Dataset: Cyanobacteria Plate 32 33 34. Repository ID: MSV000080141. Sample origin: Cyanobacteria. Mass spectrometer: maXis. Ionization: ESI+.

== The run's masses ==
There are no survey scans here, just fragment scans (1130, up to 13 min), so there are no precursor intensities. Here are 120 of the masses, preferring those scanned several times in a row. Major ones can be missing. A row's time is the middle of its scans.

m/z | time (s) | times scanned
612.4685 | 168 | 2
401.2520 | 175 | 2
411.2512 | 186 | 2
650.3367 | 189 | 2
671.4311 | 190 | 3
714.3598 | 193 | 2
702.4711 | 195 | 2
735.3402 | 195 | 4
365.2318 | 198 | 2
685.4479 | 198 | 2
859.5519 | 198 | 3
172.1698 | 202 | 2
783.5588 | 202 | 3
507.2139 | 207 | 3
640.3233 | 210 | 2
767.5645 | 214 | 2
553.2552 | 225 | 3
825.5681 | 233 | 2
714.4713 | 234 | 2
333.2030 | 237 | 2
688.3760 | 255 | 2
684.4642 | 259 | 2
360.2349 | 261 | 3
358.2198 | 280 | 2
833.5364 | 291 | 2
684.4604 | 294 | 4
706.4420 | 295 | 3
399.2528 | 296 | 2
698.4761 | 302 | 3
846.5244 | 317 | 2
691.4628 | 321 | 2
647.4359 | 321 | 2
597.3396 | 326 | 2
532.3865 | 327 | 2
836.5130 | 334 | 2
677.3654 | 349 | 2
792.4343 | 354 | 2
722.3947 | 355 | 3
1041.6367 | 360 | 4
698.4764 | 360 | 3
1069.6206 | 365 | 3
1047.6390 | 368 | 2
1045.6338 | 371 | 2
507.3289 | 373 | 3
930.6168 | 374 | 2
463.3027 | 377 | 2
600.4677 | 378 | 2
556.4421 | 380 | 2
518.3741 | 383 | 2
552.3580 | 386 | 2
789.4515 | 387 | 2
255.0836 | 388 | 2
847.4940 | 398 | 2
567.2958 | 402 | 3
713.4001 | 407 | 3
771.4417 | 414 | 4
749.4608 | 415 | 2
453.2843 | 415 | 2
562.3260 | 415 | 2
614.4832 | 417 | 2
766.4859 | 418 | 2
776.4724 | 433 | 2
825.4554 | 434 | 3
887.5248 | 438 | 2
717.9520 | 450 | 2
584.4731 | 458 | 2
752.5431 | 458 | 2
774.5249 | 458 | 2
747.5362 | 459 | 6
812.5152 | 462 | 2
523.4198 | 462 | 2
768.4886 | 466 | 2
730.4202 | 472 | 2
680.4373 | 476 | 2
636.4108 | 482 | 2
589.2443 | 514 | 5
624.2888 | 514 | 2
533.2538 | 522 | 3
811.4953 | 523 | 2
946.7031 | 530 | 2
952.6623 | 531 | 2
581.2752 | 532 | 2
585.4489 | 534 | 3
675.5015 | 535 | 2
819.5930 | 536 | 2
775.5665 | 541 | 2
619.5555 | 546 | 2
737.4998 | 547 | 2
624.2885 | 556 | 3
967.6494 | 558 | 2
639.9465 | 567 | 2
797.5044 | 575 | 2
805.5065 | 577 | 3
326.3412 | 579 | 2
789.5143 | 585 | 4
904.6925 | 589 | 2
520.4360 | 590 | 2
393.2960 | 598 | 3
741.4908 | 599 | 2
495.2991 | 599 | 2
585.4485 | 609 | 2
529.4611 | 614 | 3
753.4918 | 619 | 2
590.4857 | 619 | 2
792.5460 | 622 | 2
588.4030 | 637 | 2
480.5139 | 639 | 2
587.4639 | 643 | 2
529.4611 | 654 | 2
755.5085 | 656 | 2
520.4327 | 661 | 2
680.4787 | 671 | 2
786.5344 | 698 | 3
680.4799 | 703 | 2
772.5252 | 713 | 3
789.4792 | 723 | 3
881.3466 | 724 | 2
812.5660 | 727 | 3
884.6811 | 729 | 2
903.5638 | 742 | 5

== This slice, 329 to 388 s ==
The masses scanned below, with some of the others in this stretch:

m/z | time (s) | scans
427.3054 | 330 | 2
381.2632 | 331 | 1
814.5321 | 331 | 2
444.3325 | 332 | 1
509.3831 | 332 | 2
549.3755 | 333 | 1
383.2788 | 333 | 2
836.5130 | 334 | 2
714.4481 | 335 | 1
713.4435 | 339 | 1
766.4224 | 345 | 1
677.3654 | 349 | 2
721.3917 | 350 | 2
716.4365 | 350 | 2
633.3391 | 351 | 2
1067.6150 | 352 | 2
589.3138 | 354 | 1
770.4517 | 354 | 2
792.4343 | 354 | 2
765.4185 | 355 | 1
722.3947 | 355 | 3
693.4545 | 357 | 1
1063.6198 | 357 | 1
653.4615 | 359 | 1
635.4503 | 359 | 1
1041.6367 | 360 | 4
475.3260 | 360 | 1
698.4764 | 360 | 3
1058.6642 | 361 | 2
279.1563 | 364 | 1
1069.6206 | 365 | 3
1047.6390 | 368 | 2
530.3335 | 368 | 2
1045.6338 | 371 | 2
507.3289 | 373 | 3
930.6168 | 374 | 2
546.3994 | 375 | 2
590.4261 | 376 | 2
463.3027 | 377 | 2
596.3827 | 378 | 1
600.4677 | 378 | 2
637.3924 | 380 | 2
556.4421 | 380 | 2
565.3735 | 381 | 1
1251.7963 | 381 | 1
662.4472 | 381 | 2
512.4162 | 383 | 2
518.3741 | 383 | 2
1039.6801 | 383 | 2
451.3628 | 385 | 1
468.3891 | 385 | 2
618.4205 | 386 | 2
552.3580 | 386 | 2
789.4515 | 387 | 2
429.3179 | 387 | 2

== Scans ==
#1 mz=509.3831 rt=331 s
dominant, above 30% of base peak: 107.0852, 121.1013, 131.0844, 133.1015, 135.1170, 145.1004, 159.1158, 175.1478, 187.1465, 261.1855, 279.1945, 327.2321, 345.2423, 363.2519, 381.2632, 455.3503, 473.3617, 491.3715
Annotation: Ion C30H53O6+, likely [M+H]+ of C30H52O6; structure open.
Fragment ions:
  491.3715 C30H51O5+ loss of H2O
  473.3617 C30H49O4+ loss of 2 H2O
  455.3503 C30H47O3+ loss of 3 H2O
  381.2632 C22H37O5+ loss of C8H16O
  363.2519 C22H35O4+ loss of C8H18O2
  279.1945 C17H27O3+
  261.1855 C17H25O2+
  175.1478 C13H19+
  159.1158 C12H15+
  145.1004 C11H13+
  135.1170 C10H15+
  133.1015 C10H13+
  131.0844 C10H11+
  121.1013 C9H13+
  107.0852 C8H11+

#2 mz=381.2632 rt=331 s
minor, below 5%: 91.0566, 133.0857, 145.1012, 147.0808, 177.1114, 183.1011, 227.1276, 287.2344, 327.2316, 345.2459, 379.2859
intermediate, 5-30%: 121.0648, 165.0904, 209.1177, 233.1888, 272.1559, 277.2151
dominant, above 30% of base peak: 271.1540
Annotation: Ion formula probably C22H37O5+. Likely class: Fatty Acyls.
Fragment ions:
  277.2151 C18H29O2+ loss of C4H8O3
  271.1540 C14H23O5+ loss of C8H14
  233.1888 C16H25O+ loss of C6H12O4
  209.1177 C12H17O3+ loss of C10H20O2
  183.1011 C10H15O3+ loss of C12H22O2
  165.0904 C10H13O2+
  121.0648 C8H9O+

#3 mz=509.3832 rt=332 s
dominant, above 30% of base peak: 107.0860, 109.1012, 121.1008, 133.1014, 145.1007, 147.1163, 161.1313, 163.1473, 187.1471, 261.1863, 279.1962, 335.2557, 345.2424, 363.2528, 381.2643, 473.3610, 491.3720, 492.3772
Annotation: Ion C30H53O6+, likely [M+H]+ of C30H52O6; structure open.
Fragment ions:
  492.3772 C30H52O5+•
  491.3720 C30H51O5+ loss of H2O
  473.3610 C30H49O4+ loss of 2 H2O
  381.2643 C22H37O5+ loss of C8H16O
  363.2528 C22H35O4+ loss of C8H18O2
  335.2557 C21H35O3+ loss of C9H18O3
  279.1962 C17H27O3+
  261.1863 C17H25O2+
  187.1471 C14H19+
  163.1473 C12H19+
  161.1313 C12H17+
  147.1163 C11H15+
  145.1007 C11H13+
  133.1014 C10H13+
  121.1008 C9H13+
  109.1012 C8H13+
  107.0860 C8H11+

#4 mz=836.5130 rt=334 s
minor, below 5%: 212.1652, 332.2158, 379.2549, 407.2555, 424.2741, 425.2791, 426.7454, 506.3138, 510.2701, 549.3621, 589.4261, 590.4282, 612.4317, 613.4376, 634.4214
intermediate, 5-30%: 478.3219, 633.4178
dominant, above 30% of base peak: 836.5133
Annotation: Ion formula probably C46H76Cl2N3O6+. This ion alone may not settle the call.
Fragment ions:
  836.5133 C46H76Cl2N3O6+ (precursor)
  549.3621 C34H55Cl2O+
  510.2701 C26H41ClN3O5+
  379.2549 C21H41Cl2O+
  212.1652 C12H22NO2+

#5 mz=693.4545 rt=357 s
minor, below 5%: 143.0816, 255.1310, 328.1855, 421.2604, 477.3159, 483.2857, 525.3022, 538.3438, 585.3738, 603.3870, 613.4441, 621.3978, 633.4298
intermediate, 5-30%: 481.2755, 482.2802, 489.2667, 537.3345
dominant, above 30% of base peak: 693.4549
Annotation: Precursor loses C2H4O2 to 633.4298.

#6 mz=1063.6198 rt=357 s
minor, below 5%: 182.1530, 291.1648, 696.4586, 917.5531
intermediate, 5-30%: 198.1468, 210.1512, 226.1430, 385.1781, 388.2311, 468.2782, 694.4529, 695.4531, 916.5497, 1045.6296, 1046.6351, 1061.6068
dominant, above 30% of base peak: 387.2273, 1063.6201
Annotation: Ion C57H84N8NaO10+, likely [M+Na]+ of C57H84N8O10; structure open. This ion alone may not settle the call.
Fragment ions:
  1063.6201 C57H84N8NaO10+ (precursor)
  226.1430 C12H20NO3+
  182.1530 C11H20NO+

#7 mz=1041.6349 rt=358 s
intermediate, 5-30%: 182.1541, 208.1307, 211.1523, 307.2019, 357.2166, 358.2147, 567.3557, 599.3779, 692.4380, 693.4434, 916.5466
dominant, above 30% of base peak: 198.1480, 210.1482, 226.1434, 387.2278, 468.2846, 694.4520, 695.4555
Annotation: Elutes with scan 6, and the two masses fit one molecule, C57H84N8O10, as [M+Na]+ there and [M+H]+ here. Tentatively Komesuamide, CCCCC(C)C(=O)N1CCCC1C(=O)N1CCCC1C(=O)N(C)C(Cc1ccccc1)C(=O)NC(C(=O)N(C)C(C(=O)NCC(=O)N(C)C(Cc1ccccc1)C(=O)N1CCCC1C(=O)OC)C(C)CC)C(C)C or a related isomer (C57H84N8O10, [M+H]+).
Candidates for C57H84N8O10 [M+H]+, with the chance of each:
  Komesuamide, CCCCC(C)C(=O)N1CCCC1C(=O)N1CCCC1C(=O)N(C)C(Cc1ccccc1)C(=O)NC(C(=O)N(C)C(C(=O)NCC(=O)N(C)C(Cc1ccccc1)C(=O)N1CCCC1C(=O)OC)C(C)CC)C(C)C, p=0.32
  something else, p=0.68
Fragment ions:
  307.2019 C17H27N2O3+
  226.1434 C12H20NO3+
  210.1482 C12H20NO2+
  208.1307 C8H14N7+
  198.1480 C11H20NO2+
  182.1541 C11H20NO+

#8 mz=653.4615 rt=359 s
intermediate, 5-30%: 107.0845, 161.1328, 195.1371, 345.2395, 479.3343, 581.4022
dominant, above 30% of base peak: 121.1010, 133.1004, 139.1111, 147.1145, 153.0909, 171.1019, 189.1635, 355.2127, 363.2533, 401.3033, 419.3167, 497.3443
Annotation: Fragments with one fitting formula: 161.1328 C12H17+, 133.1004 C10H13+, 121.1010 C9H13+.

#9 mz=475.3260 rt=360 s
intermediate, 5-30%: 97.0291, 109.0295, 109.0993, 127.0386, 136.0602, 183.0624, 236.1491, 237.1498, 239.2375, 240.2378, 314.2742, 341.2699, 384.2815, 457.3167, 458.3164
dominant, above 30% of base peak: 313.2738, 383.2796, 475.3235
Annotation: Ion formula probably C25H47O8+.
Fragment ions:
  475.3235 C25H47O8+ (precursor)
  457.3167 C25H45O7+ loss of H2O
  383.2796 C22H39O5+ loss of C3H8O3
  341.2699 C20H37O4+ loss of C5H10O4
  313.2738 C19H37O3+ loss of C6H10O5
  239.2375 C16H31O+
  127.0386 C6H7O3+
  97.0291 C5H5O2+

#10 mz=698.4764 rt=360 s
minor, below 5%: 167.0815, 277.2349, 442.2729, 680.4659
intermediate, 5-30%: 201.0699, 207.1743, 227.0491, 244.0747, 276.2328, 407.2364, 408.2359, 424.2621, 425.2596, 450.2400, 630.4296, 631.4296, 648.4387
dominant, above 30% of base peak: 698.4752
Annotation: Precursor loses H2O to 680.4659.

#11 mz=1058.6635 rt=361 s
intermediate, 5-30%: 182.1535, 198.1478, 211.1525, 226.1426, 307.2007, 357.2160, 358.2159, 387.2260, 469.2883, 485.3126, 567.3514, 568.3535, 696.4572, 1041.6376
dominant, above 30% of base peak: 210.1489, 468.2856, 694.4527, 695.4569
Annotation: Comes out with scan 7, and the two masses fit one molecule, C57H84N8O10, as [M+H]+ there and [M+NH4]+ here. Tentatively Komesuamide, CCCCC(C)C(=O)N1CCCC1C(=O)N1CCCC1C(=O)N(C)C(Cc1ccccc1)C(=O)NC(C(=O)N(C)C(C(=O)NCC(=O)N(C)C(Cc1ccccc1)C(=O)N1CCCC1C(=O)OC)C(C)CC)C(C)C or a related isomer (C57H84N8O10, [M+NH4]+).
Candidates for C57H84N8O10 [M+NH4]+, with the chance of each:
  Komesuamide, CCCCC(C)C(=O)N1CCCC1C(=O)N1CCCC1C(=O)N(C)C(Cc1ccccc1)C(=O)NC(C(=O)N(C)C(C(=O)NCC(=O)N(C)C(Cc1ccccc1)C(=O)N1CCCC1C(=O)OC)C(C)CC)C(C)C, p=0.18
  something else, p=0.82
Fragment ions:
  1041.6376 C57H85N8O10+ loss of NH3
  226.1426 C12H20NO3+
  210.1489 C12H20NO2+
  198.1478 C11H20NO2+
  182.1535 C11H20NO+

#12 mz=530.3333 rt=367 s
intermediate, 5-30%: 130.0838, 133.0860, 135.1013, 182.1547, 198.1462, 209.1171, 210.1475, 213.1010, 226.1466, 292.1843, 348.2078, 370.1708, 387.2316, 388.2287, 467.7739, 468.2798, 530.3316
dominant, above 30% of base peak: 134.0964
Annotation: Fragments with one fitting formula: 134.0964 C9H12N+.

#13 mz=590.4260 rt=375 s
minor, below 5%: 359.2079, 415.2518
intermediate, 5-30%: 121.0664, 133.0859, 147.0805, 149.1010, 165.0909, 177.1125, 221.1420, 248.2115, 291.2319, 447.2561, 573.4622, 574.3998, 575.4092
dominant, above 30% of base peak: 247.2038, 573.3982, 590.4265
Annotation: Composition C31H60NO9+; not identified further.
Fragment ions:
  590.4265 C31H60NO9+ (precursor)
  573.3982 C31H57O9+ loss of NH3
  447.2561 C22H39O9+ loss of C9H21N
  359.2079 C18H31O7+
  291.2319 C19H31O2+
  247.2038 C17H27O+
  221.1420 C13H19NO2+•
  165.0909 C10H13O2+
  147.0805 C10H11O+

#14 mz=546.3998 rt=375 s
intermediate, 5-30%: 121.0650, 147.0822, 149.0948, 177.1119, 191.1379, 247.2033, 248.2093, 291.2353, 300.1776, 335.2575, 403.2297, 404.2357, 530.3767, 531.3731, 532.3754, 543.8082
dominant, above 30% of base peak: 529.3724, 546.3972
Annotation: Ion formula probably C29H56NO8+. The call may need more than this one scan.
Candidates for C29H52O8 [M+NH4]+, with the chance of each:
  CCCCCCCCCc1ccc(OCCOCCOCCOCCOCCOCCOCCO)cc1, p=0.22
  CCCCCCC(C)(C)c1ccc(OCCOCCOCCOCCOCCOCCOCCO)cc1, p=0.17
  something else, p=0.61
Fragment ions:
  546.3972 C29H56NO8+ (precursor)
  529.3724 C29H53O8+ loss of NH3
  403.2297 C20H35O8+ loss of C9H21N
  121.0650 C8H9O+

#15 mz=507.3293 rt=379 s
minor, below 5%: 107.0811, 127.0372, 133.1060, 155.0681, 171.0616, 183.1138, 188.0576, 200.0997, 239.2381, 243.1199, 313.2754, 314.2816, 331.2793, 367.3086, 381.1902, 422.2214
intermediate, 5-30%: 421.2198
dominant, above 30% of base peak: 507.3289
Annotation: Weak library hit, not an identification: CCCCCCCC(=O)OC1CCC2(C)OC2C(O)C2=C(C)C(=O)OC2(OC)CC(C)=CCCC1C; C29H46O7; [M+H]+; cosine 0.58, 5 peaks. Fragments with one fitting formula: 107.0811 C3H11N2O2+.

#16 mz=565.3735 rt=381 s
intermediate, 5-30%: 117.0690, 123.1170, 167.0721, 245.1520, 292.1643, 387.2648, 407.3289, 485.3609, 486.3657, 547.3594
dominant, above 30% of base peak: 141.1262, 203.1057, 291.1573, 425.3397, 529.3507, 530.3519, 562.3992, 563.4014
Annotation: Ion formula probably C32H53O8+.

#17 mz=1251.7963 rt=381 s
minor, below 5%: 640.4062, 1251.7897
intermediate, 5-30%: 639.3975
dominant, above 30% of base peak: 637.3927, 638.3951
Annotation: Composition C66H116NaO20+; not identified further. This ion alone may not settle the call. Some main peaks are unassigned, so the spectrum may be mixed.

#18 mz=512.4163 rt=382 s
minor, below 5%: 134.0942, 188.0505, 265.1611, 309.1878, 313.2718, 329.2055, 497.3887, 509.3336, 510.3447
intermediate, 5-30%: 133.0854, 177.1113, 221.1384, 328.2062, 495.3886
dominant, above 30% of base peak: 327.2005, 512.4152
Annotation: Ion C26H58NO8+, likely [M+NH4]+ of C26H54O8; structure open. Likely class: Organooxygen compounds.
Candidates for C26H54O8 [M+NH4]+, with the chance of each:
  Dodecylheptaglycol, CCCCCCCCCCCCOCCOCCOCCOCCOCCOCCOCCO, p=0.18
  CCCCCCCCCCC(C)OCCOCCOCCOCCOCCOCCOCCO (in silico), p=0.07
  CCCCCCCC(CCCC)OCCOCCOCCOCCOCCOCCOCCO, p=0.06
  something else, p=0.69
Fragment ions:
  512.4152 C26H58NO8+ (precursor)
  495.3886 C26H55O8+ loss of NH3
  327.2005 C14H31O8+ loss of C12H27N
  221.1384 C10H21O5+
  177.1113 C8H17O4+
  133.0854 C6H13O3+

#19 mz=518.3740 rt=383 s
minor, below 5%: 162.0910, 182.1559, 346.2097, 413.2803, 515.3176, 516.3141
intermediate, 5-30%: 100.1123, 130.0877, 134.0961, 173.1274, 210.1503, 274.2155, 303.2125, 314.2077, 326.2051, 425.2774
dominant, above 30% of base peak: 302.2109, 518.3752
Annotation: Fragments with one fitting formula: 134.0961 C9H12N+, 100.1123 C6H14N+.

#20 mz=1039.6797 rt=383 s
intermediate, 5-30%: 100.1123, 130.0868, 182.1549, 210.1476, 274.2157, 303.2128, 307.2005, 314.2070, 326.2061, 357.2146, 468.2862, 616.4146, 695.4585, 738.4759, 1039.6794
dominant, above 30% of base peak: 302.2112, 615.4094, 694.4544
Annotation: Fragments with one fitting formula: 130.0868 C6H12NO2+, 100.1123 C6H14N+.

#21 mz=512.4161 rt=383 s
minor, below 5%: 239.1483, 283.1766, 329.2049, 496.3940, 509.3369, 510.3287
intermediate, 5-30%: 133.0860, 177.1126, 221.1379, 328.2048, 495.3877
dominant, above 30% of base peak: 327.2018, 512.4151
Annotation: Ion C26H58NO8+, likely [M+NH4]+ of C26H54O8; structure open.
Candidates for C26H54O8 [M+NH4]+, with the chance of each:
  Dodecylheptaglycol, CCCCCCCCCCCCOCCOCCOCCOCCOCCOCCOCCO, p=0.18
  CCCCCCCCCCC(C)OCCOCCOCCOCCOCCOCCOCCO (in silico), p=0.07
  CCCCCCCC(CCCC)OCCOCCOCCOCCOCCOCCOCCO, p=0.06
  something else, p=0.69
Fragment ions:
  512.4151 C26H58NO8+ (precursor)
  495.3877 C26H55O8+ loss of NH3
  327.2018 C14H31O8+ loss of C12H27N
  221.1379 C10H21O5+
  177.1126 C8H17O4+
  133.0860 C6H13O3+

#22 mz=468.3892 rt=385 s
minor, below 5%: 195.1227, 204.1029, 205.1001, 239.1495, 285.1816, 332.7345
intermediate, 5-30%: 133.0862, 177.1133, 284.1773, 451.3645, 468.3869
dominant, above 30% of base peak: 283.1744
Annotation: Ion C24H54NO7+, likely [M+NH4]+ of C24H50O7; structure open. Likely class: Organooxygen compounds.
Candidates for C24H50O7 [M+NH4]+, with the chance of each:
  Hexaethylene glycol monododecyl ether, CCCCCCCCCCCCOCCOCCOCCOCCOCCOCCO, p=0.45
  CCCCCCCCCCC(C)OCCOCCOCCOCCOCCOCCO (in silico), p=0.04
  CCCCCCCC(CCCC)OCCOCCOCCOCCOCCOCCO, p=0.03
  something else, p=0.48
Fragment ions:
  468.3869 C24H54NO7+ (precursor)
  451.3645 C24H51O7+ loss of NH3
  283.1744 C12H27O7+ loss of C12H27N

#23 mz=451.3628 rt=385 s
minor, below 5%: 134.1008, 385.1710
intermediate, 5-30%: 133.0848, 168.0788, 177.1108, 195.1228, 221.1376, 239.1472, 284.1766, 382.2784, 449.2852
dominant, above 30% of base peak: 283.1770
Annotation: Elutes with scan 22, and the two masses fit one molecule, C24H50O7, as [M+NH4]+ there and [M+H]+ here. The ion is then C24H51O7+.

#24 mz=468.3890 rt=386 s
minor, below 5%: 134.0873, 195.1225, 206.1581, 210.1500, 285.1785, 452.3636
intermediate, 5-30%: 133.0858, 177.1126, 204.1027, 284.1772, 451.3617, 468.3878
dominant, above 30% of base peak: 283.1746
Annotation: Ion C24H54NO7+, likely [M+NH4]+ of C24H50O7; structure open. Likely class: Organooxygen compounds.
Fragment ions:
  468.3878 C24H54NO7+ (precursor)
  451.3617 C24H51O7+ loss of NH3
  283.1746 C12H27O7+ loss of C12H27N

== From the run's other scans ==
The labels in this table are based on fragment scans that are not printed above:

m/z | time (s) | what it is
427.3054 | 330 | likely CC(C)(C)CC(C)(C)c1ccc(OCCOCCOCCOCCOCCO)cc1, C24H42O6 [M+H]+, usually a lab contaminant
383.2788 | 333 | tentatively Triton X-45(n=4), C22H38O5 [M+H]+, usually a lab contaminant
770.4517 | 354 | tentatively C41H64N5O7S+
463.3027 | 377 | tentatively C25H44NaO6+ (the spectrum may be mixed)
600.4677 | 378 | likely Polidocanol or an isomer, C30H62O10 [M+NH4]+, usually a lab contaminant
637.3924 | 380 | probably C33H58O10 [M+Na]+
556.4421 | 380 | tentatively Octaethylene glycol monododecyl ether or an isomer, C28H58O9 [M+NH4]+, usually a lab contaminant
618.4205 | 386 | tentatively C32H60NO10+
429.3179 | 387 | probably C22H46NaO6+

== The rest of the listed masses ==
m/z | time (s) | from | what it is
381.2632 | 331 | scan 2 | tentatively C22H37O5+
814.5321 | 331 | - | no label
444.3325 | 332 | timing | probably [M+NH4]+ of the molecule that gives 427.3054 (likely CC(C)(C)CC(C)(C)c1ccc(OCCOCCOCCOCCOCCO)cc1), usually a lab contaminant
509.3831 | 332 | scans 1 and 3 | probably C30H52O6 [M+H]+
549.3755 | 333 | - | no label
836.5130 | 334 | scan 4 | tentatively C46H76Cl2N3O6+
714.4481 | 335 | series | probably a PEG-type polymer or detergent, one of a series with steps of C2H4O
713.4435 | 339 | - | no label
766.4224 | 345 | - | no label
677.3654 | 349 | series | probably a PEG-type polymer or detergent, one of a series with steps of C2H4O
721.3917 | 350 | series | probably a PEG-type polymer or detergent, one of a series with steps of C2H4O
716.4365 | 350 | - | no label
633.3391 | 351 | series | probably a PEG-type polymer or detergent, one of a series with steps of C2H4O
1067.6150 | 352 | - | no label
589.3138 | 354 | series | probably a PEG-type polymer or detergent, one of a series with steps of C2H4O
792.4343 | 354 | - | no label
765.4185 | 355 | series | probably a PEG-type polymer or detergent, one of a series with steps of C2H4O
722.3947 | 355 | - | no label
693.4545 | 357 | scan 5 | no label
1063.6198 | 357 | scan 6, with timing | probably [M+Na]+ of the molecule that gives 1041.6367 (tentatively Komesuamide or an isomer)
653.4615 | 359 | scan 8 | no label
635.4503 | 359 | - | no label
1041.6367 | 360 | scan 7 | tentatively Komesuamide or an isomer, C57H84N8O10 [M+H]+
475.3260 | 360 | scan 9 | tentatively C25H47O8+
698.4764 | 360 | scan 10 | no label
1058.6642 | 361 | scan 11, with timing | probably [M+NH4]+ of the molecule that gives 1041.6367 (tentatively Komesuamide or an isomer)
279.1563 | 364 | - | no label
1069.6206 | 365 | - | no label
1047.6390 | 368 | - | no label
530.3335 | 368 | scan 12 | no label
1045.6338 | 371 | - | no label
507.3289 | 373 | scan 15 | no label
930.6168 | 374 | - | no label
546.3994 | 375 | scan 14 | tentatively C29H56NO8+
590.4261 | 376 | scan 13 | C31H60NO9+
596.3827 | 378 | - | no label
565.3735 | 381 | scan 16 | tentatively C32H53O8+
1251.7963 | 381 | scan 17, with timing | probably [2M+Na]+ of the molecule that gives 637.3924 (C33H58O10)
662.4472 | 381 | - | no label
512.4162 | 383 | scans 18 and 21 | probably C26H54O8 [M+NH4]+
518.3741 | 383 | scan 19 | no label
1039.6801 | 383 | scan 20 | no label
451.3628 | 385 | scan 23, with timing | probably [M+H]+ of the molecule that gives 468.3891 (C24H50O7)
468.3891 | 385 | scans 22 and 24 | probably C24H50O7 [M+NH4]+
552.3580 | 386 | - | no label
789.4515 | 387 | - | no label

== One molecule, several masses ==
- At 330 s, 2 masses probably come from one molecule, likely CC(C)(C)CC(C)(C)c1ccc(OCCOCCOCCOCCOCCO)cc1 (C24H42O6), usually a lab contaminant: 427.3054 [M+H]+ and 444.3325 [M+NH4]+.
- At 360 s, 3 masses probably come from one molecule, tentatively Komesuamide or an isomer (C57H84N8O10): 1041.6367 [M+H]+, 1063.6198 [M+Na]+ and 1058.6642 [M+NH4]+.
- At 380 s, 2 masses probably come from one molecule, C33H58O10: 637.3924 [M+Na]+ and 1251.7963 [2M+Na]+.
- At 385 s, 2 masses probably come from one molecule, C24H50O7: 468.3891 [M+NH4]+ and 451.3628 [M+H]+.